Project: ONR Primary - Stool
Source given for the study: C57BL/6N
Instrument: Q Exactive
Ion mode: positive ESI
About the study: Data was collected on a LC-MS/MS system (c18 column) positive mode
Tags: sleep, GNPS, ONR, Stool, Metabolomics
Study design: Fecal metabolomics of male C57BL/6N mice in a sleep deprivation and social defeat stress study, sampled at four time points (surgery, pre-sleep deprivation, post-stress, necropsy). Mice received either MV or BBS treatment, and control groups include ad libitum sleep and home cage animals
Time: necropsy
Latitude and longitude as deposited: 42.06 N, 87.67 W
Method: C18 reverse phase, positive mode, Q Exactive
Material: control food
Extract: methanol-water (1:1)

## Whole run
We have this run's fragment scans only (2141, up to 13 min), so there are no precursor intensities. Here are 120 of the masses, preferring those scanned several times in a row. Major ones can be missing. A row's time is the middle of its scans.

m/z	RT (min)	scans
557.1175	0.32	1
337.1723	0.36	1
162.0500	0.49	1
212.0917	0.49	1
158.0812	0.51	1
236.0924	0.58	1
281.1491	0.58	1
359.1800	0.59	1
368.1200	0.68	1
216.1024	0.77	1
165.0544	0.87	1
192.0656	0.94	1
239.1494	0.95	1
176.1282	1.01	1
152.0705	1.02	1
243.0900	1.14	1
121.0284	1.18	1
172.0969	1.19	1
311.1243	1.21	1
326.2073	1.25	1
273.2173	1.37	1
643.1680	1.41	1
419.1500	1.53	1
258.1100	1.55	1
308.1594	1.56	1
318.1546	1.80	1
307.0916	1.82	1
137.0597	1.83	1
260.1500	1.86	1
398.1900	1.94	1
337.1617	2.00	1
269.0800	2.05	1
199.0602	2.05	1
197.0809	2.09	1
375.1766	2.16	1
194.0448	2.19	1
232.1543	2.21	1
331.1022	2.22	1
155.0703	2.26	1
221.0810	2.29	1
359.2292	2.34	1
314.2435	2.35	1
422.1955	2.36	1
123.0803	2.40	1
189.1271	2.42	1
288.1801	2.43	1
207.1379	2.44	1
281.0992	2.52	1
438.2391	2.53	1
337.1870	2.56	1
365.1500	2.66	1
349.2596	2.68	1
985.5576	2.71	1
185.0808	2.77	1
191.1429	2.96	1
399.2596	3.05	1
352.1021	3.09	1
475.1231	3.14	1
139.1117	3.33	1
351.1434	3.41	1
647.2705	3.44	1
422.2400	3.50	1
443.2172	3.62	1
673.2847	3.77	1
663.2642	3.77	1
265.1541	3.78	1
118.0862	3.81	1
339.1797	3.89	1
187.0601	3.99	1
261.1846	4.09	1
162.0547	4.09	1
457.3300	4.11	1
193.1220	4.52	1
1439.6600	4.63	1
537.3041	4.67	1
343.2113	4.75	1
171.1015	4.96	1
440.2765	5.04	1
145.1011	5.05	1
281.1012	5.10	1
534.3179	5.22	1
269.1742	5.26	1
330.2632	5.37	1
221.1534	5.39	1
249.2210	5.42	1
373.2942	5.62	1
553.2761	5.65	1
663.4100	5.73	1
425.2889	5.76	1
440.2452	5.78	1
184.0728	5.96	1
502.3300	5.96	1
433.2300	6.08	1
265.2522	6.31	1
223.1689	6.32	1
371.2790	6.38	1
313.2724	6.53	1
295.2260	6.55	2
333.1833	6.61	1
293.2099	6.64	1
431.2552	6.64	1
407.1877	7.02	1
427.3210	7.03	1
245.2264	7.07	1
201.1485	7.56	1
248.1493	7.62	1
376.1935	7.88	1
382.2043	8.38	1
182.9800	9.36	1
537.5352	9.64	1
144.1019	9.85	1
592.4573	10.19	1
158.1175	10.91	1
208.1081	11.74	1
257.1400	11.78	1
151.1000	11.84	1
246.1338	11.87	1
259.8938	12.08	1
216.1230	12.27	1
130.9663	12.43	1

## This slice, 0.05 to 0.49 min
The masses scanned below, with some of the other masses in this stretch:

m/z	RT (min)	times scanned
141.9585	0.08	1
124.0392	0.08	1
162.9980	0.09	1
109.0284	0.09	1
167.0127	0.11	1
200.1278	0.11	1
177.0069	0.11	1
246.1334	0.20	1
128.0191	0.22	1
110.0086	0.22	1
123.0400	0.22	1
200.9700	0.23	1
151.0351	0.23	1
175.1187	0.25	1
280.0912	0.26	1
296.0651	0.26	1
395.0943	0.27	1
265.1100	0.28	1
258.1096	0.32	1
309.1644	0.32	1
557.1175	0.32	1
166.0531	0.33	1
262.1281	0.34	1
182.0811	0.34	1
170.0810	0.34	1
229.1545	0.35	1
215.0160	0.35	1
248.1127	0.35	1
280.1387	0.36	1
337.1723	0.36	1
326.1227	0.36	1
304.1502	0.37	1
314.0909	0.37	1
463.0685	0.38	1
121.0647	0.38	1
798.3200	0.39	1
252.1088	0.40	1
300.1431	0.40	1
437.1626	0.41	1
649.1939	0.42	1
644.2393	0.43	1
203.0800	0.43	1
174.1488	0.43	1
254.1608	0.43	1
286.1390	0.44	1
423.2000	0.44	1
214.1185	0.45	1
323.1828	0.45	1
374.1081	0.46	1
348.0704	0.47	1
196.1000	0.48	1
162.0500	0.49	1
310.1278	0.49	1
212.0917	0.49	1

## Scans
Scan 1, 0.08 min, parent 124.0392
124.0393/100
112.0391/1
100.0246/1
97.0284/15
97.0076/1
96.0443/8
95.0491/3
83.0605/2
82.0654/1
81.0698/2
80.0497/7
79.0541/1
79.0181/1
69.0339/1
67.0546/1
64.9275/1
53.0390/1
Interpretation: Ion formula C6H6NO2+; adduct and structure open. Estimated probability 1.00.
Annotated peaks:
124.0393 precursor
97.0284 C5H5O2+
96.0443 C5H6NO+
80.0497 C5H6N+
79.0181 C5H3O+
53.0390 C4H5+

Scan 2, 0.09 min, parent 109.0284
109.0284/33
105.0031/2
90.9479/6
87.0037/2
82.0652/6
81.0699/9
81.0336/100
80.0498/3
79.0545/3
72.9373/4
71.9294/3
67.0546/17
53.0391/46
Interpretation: Ion formula C6H5O2+; adduct and structure open. Estimated probability 1.00.
Candidates, with the chance of each:
5-Hydroxymethyl-2-furancarboxaldehyde, O=Cc1ccc(CO)o1 as [M+H-H2O]+ (0.09)
pyrylium-3-carbaldehyde, O=Cc1ccc[o+]c1 as [M]+ (0.04)
1,4-benzoquinone, O=C1C=CC(=O)C=C1 as [M+H]+ (0.04)
4-oxohexa-2,5-dienoic acid, C=CC(=O)C=CC(=O)O as [M+H-H2O]+ (0.04)
other (0.79)
Annotated peaks:
109.0284 precursor
81.0336 C5H5O+
53.0391 C4H5+

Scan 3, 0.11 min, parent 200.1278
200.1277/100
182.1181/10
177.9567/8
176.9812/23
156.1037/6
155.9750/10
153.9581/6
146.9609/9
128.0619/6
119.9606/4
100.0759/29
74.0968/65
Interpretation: Ion formula C10H18NO3+; adduct and structure open. Estimated probability 0.99.
Annotated peaks:
200.1277 precursor
182.1181 C10H16NO2+
100.0759 C5H10NO+
74.0968 C4H12N+

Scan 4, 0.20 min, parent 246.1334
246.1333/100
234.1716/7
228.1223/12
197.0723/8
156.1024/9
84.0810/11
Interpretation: C11H20NO5+; most likely C11H19NO5 as [M+H]+. No structure assigned. Estimated probability 0.73.
Candidates for C11H19NO5 [M+H]+, with the chance of each:
CC(=O)NC1C(C(C)C)OC2(CO)OC1C2O (0.07)
3-(1-ethoxycarbonylpiperidin-4-yl)oxypropanoic acid, CCOC(=O)N1CCC(OCCC(=O)O)CC1 (0.04)
CCOC(=O)OC(C)OC(=O)C1CCCN1C (0.04)
other (0.85)
Annotated peaks:
246.1333 precursor
228.1223 C11H18NO4+
156.1024 C8H14NO2+
84.0810 C5H10N+

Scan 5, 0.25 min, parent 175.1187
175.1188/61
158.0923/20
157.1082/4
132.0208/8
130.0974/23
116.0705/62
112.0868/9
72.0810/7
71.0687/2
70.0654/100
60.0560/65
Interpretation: Level 2: Arginine | C6H14N4O2 | [M+H]+ | OC(=O)C(N)CCCNC(=N)N.
Annotated peaks:
175.1188 precursor
158.0923 C6H12N3O2+
157.1082 C6H13N4O+
130.0974 C5H12N3O+
116.0705 C5H10NO2+ (piece *CCCC(N)C(=O)O)
112.0868 C5H10N3+
72.0810 C4H10N+
70.0654 C4H8N+

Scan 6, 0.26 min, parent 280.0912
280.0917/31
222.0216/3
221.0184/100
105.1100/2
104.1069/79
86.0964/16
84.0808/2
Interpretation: Best structure, with high confidence: Glycero-3-phosphocholine, C[N+](C)(C)CCOP(=O)([O-])OCC(O)CO (C8H20NO6P, [M+Na]+). Estimated probability 0.98.
Candidates for C8H20NO6P [M+Na]+, with the chance of each:
Glycero-3-phosphocholine, C[N+](C)(C)CCOP(=O)([O-])OCC(O)CO (0.98)
other (0.02)
Annotated peaks:
280.0917 precursor
221.0184 C5H11NaO6P+ (piece *CCOP(=O)([O-])OCC(O)CO)
104.1069 C5H14NO+ choline
86.0964 C5H12N+

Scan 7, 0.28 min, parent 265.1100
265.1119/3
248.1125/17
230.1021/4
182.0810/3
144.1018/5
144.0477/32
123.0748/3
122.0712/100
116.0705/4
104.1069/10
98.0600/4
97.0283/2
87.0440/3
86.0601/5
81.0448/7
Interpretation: Ion formula C12H17N4OS+; adduct and structure open. Estimated probability 1.00. Class: Diazines.
Annotated peaks:
265.1119 precursor
144.0477 C6H10NOS+
122.0712 C6H8N3+
98.0600 C5H8NO+
86.0601 C4H8NO+
81.0448 C4H5N2+

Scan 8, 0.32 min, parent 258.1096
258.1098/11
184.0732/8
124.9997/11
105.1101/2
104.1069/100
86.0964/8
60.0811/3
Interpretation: Elutes with scan 6, and together they fit one molecule, C8H20NO6P, as [M+Na]+ there and [M+H]+ here. Glycero-3-phosphocholine, C8H20NO6P, [M+H]+, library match (level 2). SMILES C[N+](C)(C)CCOP(=O)([O-])OCC(O)CO.
Annotated peaks:
258.1098 precursor
184.0732 C5H15NO4P+
124.9997 C2H6O4P+
104.1069 C5H14NO+
86.0964 C5H12N+
60.0811 C3H10N+

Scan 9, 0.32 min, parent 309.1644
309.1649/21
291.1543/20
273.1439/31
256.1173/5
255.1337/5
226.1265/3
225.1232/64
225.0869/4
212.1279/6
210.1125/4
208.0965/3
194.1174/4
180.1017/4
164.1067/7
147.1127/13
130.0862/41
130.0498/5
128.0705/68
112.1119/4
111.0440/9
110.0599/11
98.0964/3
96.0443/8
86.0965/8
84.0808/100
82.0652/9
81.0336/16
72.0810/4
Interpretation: [M+H]+ of C12H24N2O7. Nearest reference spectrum fructosyl-lysine, NC(CCCCNCC(=O)C(O)C(O)C(O)CO)C(=O)O; the fit is partial, so an isomer is as likely.
Annotated peaks:
309.1649 precursor
291.1543 C12H23N2O6+
273.1439 C12H21N2O5+
256.1173 C12H18NO5+
255.1337 C12H19N2O4+
225.1232 C11H17N2O3+
212.1279 C11H18NO3+
194.1174 C11H16NO2+
180.1017 C10H14NO2+
164.1067 C10H14NO+
147.1127 C6H15N2O2+
130.0862 C6H12NO2+
128.0705 C6H10NO2+
111.0440 C6H7O2+
110.0599 C6H8NO+
98.0964 C6H12N+
96.0443 C5H6NO+
86.0965 C5H12N+
84.0808 C5H10N+
82.0652 C5H8N+
81.0336 C5H5O+

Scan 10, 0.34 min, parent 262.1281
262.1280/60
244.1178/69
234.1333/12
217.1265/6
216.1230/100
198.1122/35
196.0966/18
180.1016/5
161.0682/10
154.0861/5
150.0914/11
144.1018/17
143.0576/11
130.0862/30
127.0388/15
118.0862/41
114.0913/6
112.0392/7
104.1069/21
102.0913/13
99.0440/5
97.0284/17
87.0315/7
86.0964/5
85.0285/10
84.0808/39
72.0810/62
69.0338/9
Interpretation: Ion formula C11H20NO6+; adduct and structure open. Estimated probability 1.00.
Annotated peaks:
262.1280 precursor
244.1178 C11H18NO5+
234.1333 C10H20NO5+
216.1230 C10H18NO4+
198.1122 C10H16NO3+
196.0966 C10H14NO3+
180.1016 C10H14NO2+
154.0861 C8H12NO2+
150.0914 C9H12NO+
144.1018 C7H14NO2+
130.0862 C6H12NO2+
127.0388 C6H7O3+
118.0862 C5H12NO2+
114.0913 C6H12NO+
112.0392 C5H6NO2+
104.1069 C5H14NO+
102.0913 C5H12NO+
99.0440 C5H7O2+
97.0284 C5H5O2+
86.0964 C5H12N+
85.0285 C4H5O2+
84.0808 C5H10N+
72.0810 C4H10N+
69.0338 C4H5O+

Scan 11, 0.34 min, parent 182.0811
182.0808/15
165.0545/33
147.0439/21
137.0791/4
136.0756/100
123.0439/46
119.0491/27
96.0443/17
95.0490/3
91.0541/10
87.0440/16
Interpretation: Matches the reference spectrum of Tyrosine. Formula C9H11NO3, ion [M+H]+, structure NC(Cc1ccc(O)cc1)C(=O)O. A positional isomer or stereoisomer could give the same spectrum.
Annotated peaks:
182.0808 precursor
165.0545 C9H9O3+
147.0439 C9H7O2+
136.0756 C8H10NO+
123.0439 C7H7O2+
119.0491 C8H7O+
95.0490 C6H7O+
91.0541 C7H7+

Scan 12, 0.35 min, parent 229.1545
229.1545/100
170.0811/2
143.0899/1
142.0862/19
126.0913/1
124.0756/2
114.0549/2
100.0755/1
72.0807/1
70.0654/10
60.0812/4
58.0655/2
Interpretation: Ion formula C11H21N2O3+; adduct and structure open. Estimated probability 0.99. Class: Carboxylic acids and derivatives.
Annotated peaks:
229.1545 precursor
170.0811 C8H12NO3+
142.0862 C7H12NO2+
124.0756 C7H10NO+
114.0549 C5H8NO2+
70.0654 C4H8N+
60.0812 C3H10N+
58.0655 C3H8N+

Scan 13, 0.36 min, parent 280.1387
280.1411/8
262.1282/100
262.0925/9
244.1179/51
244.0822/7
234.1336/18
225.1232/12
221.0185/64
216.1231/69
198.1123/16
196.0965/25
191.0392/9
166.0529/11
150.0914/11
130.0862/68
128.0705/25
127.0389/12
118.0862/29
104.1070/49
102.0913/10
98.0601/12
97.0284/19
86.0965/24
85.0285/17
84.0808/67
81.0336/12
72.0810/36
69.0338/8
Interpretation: C11H22NO7+; most likely C11H21NO7 as [M+H]+. No structure assigned. Estimated probability 0.95.
Candidates for C11H21NO7 [M+H]+, with the chance of each:
CC(C)C(NCC(=O)C(O)C(O)C(O)CO)C(=O)O (0.14)
N-(1-Deoxy-1-fructosyl)valine, CC(C)C(NCC1(O)OC(CO)C(O)C1O)C(=O)O (0.11)
N-(1-deoxy-fructopyranos-1-yl)-valine betaine, CC(C)C(NCC1(O)OCC(O)C(O)C1O)C(=O)O (0.09)
other (0.66)
Annotated peaks:
280.1411 precursor
262.1282 C11H20NO6+
244.1179 C11H18NO5+
234.1336 C10H20NO5+
216.1231 C10H18NO4+
198.1123 C10H16NO3+
196.0965 C10H14NO3+
150.0914 C9H12NO+
130.0862 C6H12NO2+
128.0705 C6H10NO2+
127.0389 C6H7O3+
118.0862 C5H12NO2+
104.1070 C5H14NO+
102.0913 C5H12NO+
98.0601 C5H8NO+
97.0284 C5H5O2+
86.0965 C5H12N+
85.0285 C4H5O2+
84.0808 C5H10N+
81.0336 C5H5O+
72.0810 C4H10N+
69.0338 C4H5O+

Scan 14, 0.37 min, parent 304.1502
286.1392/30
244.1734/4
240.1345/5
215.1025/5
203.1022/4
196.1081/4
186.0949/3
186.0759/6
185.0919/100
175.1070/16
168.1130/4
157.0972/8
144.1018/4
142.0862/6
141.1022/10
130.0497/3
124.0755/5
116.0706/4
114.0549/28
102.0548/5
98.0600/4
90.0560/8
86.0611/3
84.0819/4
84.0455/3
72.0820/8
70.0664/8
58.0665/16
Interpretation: [M+H]+ of C12H21N3O6, probably Nicotianamine, NC(CCNC(CCN1CCC1C(=O)O)C(=O)O)C(=O)O. Estimated probability 0.73. Class: Carboxylic acids and derivatives.
Candidates for C12H21N3O6 [M+H]+, with the chance of each:
Nicotianamine, NC(CCNC(CCN1CCC1C(=O)O)C(=O)O)C(=O)O (0.73)
other (0.27)
Annotated peaks:
286.1392 C12H20N3O5+
240.1345 C11H18N3O3+
215.1025 C9H15N2O4+ (piece *CNC(CCN1CCC1C(=O)O)C(=O)O)
196.1081 C9H14N3O2+
186.0759 C8H12NO4+ (piece *C(CCN1CCC1C(=O)O)C(=O)O)
185.0919 C8H13N2O3+
175.1070 C7H15N2O3+
168.1130 C8H14N3O+
157.0972 C7H13N2O2+
144.1018 C7H14NO2+
142.0862 C7H12NO2+
141.1022 C7H13N2O+
124.0755 C7H10NO+
116.0706 C5H10NO2+ (piece *CN1CCC1C(=O)O)
114.0549 C5H8NO2+ (piece *CN1CCC1C(=O)O)
102.0548 C4H8NO2+
98.0600 C5H8NO+

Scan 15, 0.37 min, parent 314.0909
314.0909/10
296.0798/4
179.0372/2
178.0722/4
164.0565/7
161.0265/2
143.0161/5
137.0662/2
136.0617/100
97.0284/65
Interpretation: C11H15N5O4S, seen as [M+H]+. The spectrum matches 5'-Deoxy-5'-(methylsulfinyl)adenosine, n1cn(C2OC(CS(C)=O)C(O)C2O)c2ncnc(N)c12 (MSI level 2). Regioisomers cannot be ruled out by MS2.
Annotated peaks:
314.0909 precursor
178.0722 C7H8N5O+
164.0565 C6H6N5O+
143.0161 C6H7O2S+
136.0617 C5H6N5+ protonated adenine
97.0284 C5H5O2+

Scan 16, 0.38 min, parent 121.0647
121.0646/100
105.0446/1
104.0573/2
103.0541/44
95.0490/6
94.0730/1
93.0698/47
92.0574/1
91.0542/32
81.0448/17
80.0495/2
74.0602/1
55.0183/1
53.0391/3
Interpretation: Ion formula C8H9O+; adduct and structure open. Estimated probability 1.00.
Annotated peaks:
121.0646 precursor
103.0541 C8H7+
95.0490 C6H7O+
93.0698 C7H9+
91.0542 C7H7+
53.0391 C4H5+

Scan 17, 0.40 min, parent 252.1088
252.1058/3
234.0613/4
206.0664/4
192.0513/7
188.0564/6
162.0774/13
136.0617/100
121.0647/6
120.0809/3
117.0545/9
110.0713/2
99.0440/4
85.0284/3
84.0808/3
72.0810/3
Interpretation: Level 3: C10H13N5O3 | [M+H]+ | Deoxyadenosine or isomer | Nc1ncnc2c1ncn2C1CC(O)C(CO)O1 The spectrum does not separate it from cordycepin (Nc1ncnc2c1ncn2C1OC(CO)CC1O).
Annotated peaks:
136.0617 C5H6N5+
117.0545 C5H9O3+
99.0440 C5H7O2+

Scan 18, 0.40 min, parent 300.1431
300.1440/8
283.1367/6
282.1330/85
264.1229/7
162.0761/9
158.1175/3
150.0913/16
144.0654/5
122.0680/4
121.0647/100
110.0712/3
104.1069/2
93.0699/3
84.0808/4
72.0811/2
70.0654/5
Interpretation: C14H22NO6+; most likely C14H21NO6 as [M+H]+. No structure assigned. Estimated probability 0.98.
Candidates for C14H21NO6 [M+H]+, with the chance of each:
Oc1ccc(CCNCC2(O)OCC(O)C(O)C2O)cc1 (in silico) (0.06)
OCC1OC(O)(CNCCc2ccc(O)cc2)C(O)C1O (in silico) (0.05)
other (0.89)
Annotated peaks:
300.1440 precursor
282.1330 C14H20NO5+
264.1229 C14H18NO4+
162.0761 C6H12NO4+
150.0913 C9H12NO+
144.0654 C6H10NO3+
121.0647 C8H9O+
84.0808 C5H10N+
70.0654 C4H8N+

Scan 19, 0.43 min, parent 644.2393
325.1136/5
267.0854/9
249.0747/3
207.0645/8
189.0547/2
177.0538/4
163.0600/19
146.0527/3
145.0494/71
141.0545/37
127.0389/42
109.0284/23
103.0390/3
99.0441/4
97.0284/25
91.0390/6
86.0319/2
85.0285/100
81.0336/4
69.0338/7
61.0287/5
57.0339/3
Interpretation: Ion formula C25H42NO18+; adduct and structure open. Estimated probability 1.00.
Annotated peaks:
325.1136 C12H21O10+
267.0854 C13H15O6+
207.0645 C11H11O4+
177.0538 C10H9O3+
163.0600 C6H11O5+
145.0494 C6H9O4+
141.0545 C7H9O3+
127.0389 C6H7O3+
109.0284 C6H5O2+
99.0441 C5H7O2+
97.0284 C5H5O2+
91.0390 C3H7O3+
85.0285 C4H5O2+
69.0338 C4H5O+
61.0287 C2H5O2+

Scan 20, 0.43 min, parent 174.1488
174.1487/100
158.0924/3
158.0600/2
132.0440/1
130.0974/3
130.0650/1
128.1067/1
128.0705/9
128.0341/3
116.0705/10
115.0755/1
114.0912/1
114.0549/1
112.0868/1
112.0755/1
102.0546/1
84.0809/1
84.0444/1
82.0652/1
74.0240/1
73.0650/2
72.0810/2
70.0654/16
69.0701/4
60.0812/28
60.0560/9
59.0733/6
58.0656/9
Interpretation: Ion formula C9H20NO2+; adduct and structure open. Estimated probability 0.99.
Annotated peaks:
174.1487 precursor
128.1067 C7H14NO+
116.0705 C5H10NO2+
82.0652 C5H8N+
73.0650 C4H9O+
72.0810 C4H10N+
70.0654 C4H8N+
69.0701 C5H9+
60.0812 C3H10N+
58.0656 C3H8N+

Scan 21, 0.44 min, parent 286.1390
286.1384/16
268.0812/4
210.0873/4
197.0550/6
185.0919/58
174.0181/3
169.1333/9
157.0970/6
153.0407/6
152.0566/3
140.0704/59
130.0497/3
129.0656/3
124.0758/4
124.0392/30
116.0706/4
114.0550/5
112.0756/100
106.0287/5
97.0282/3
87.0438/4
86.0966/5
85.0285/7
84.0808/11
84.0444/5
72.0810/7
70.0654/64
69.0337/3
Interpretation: Comes out with scan 14, and the two masses fit one molecule, C12H21N3O6, as [M+H]+ there and [M+H-H2O]+ here. So this ion is probably C12H20N3O5+.
Annotated peaks:
286.1384 precursor
197.0550 C8H9N2O4+
185.0919 C8H13N2O3+
169.1333 C9H17N2O+
157.0970 C7H13N2O2+
140.0704 C7H10NO2+
124.0758 C7H10NO+
124.0392 C6H6NO2+
116.0706 C5H10NO2+
114.0550 C5H8NO2+
112.0756 C6H10NO+
106.0287 C6H4NO+
87.0438 C4H7O2+
86.0966 C5H12N+
85.0285 C4H5O2+
84.0808 C5H10N+
84.0444 C4H6NO+
72.0810 C4H10N+
70.0654 C4H8N+

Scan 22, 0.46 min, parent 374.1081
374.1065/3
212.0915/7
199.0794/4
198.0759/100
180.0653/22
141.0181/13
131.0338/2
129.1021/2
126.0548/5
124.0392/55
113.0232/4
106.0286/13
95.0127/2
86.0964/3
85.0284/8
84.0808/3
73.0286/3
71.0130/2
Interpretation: Ion formula C15H20NO10+; adduct and structure open. Estimated probability 1.00.
Annotated peaks:
374.1065 precursor
212.0915 C10H14NO4+
198.0759 C9H12NO4+
180.0653 C9H10NO3+
141.0181 C6H5O4+
126.0548 C6H8NO2+
124.0392 C6H6NO2+
113.0232 C5H5O3+
106.0286 C6H4NO+
85.0284 C4H5O2+

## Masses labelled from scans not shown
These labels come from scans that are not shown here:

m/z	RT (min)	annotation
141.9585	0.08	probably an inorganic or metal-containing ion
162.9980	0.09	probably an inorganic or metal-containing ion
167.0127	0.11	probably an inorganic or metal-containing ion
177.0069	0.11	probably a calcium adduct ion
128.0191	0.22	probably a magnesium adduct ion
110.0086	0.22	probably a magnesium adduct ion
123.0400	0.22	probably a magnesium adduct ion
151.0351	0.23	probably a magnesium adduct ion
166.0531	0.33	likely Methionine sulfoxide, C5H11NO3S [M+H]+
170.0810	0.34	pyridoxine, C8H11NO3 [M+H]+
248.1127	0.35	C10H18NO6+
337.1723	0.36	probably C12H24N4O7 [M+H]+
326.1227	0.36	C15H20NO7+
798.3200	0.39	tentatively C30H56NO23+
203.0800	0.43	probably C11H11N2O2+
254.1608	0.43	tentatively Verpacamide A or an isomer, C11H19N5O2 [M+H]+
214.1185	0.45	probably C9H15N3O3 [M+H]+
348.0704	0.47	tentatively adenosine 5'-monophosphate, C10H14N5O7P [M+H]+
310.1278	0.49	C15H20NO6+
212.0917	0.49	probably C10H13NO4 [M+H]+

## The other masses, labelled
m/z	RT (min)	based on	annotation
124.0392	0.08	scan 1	C6H6NO2+
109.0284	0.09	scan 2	C6H5O2+
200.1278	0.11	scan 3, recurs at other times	C10H18NO3+ (perhaps background, or a peak's tail)
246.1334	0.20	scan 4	probably C11H19NO5 [M+H]+
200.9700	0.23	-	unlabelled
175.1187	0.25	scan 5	putatively Arginine, C6H14N4O2 [M+H]+
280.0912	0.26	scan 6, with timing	probably [M+Na]+ of the molecule that gives 258.1096 (putatively Glycero-3-phosphocholine)
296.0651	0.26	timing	probably [M+K]+ of the molecule that gives 258.1096 (putatively Glycero-3-phosphocholine)
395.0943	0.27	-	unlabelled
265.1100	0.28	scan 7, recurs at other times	C12H17N4OS+ (perhaps background, or a peak's tail)
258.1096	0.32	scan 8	putatively Glycero-3-phosphocholine, C8H20NO6P [M+H]+
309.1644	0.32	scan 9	tentatively fructosyl-lysine or an isomer, C12H24N2O7 [M+H]+
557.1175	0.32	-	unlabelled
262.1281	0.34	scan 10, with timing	probably [M+H-H2O]+ of the molecule that gives 280.1387 (C11H21NO7)
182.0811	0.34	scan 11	putatively Tyrosine, C9H11NO3 [M+H]+
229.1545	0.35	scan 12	C11H21N2O3+
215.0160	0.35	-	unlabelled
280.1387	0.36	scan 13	probably C11H21NO7 [M+H]+
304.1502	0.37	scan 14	likely Nicotianamine, C12H21N3O6 [M+H]+
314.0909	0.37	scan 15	putatively 5'-Deoxy-5'-(methylsulfinyl)adenosine, C11H15N5O4S [M+H]+
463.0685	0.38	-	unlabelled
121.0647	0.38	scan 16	C8H9O+
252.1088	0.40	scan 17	tentatively Deoxyadenosine or an isomer, C10H13N5O3 [M+H]+
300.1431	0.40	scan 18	probably C14H21NO6 [M+H]+
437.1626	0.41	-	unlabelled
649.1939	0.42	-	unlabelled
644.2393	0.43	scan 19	C25H42NO18+
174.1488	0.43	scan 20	C9H20NO2+
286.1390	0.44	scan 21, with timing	probably [M+H-H2O]+ of the molecule that gives 304.1502 (likely Nicotianamine)
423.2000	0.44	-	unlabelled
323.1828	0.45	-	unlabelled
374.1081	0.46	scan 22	C15H20NO10+
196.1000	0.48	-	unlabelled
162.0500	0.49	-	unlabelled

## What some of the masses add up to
- At 0.32 min, 3 masses probably come from one molecule, putatively Glycero-3-phosphocholine (C8H20NO6P): 258.1096 [M+H]+, 280.0912 [M+Na]+ and 296.0651 [M+K]+.
- At 0.36 min, 2 masses probably come from one molecule, C11H21NO7: 280.1387 [M+H]+ and 262.1281 [M+H-H2O]+.
- At 0.37 min, 2 masses probably come from one molecule, likely Nicotianamine (C12H21N3O6): 304.1502 [M+H]+ and 286.1390 [M+H-H2O]+.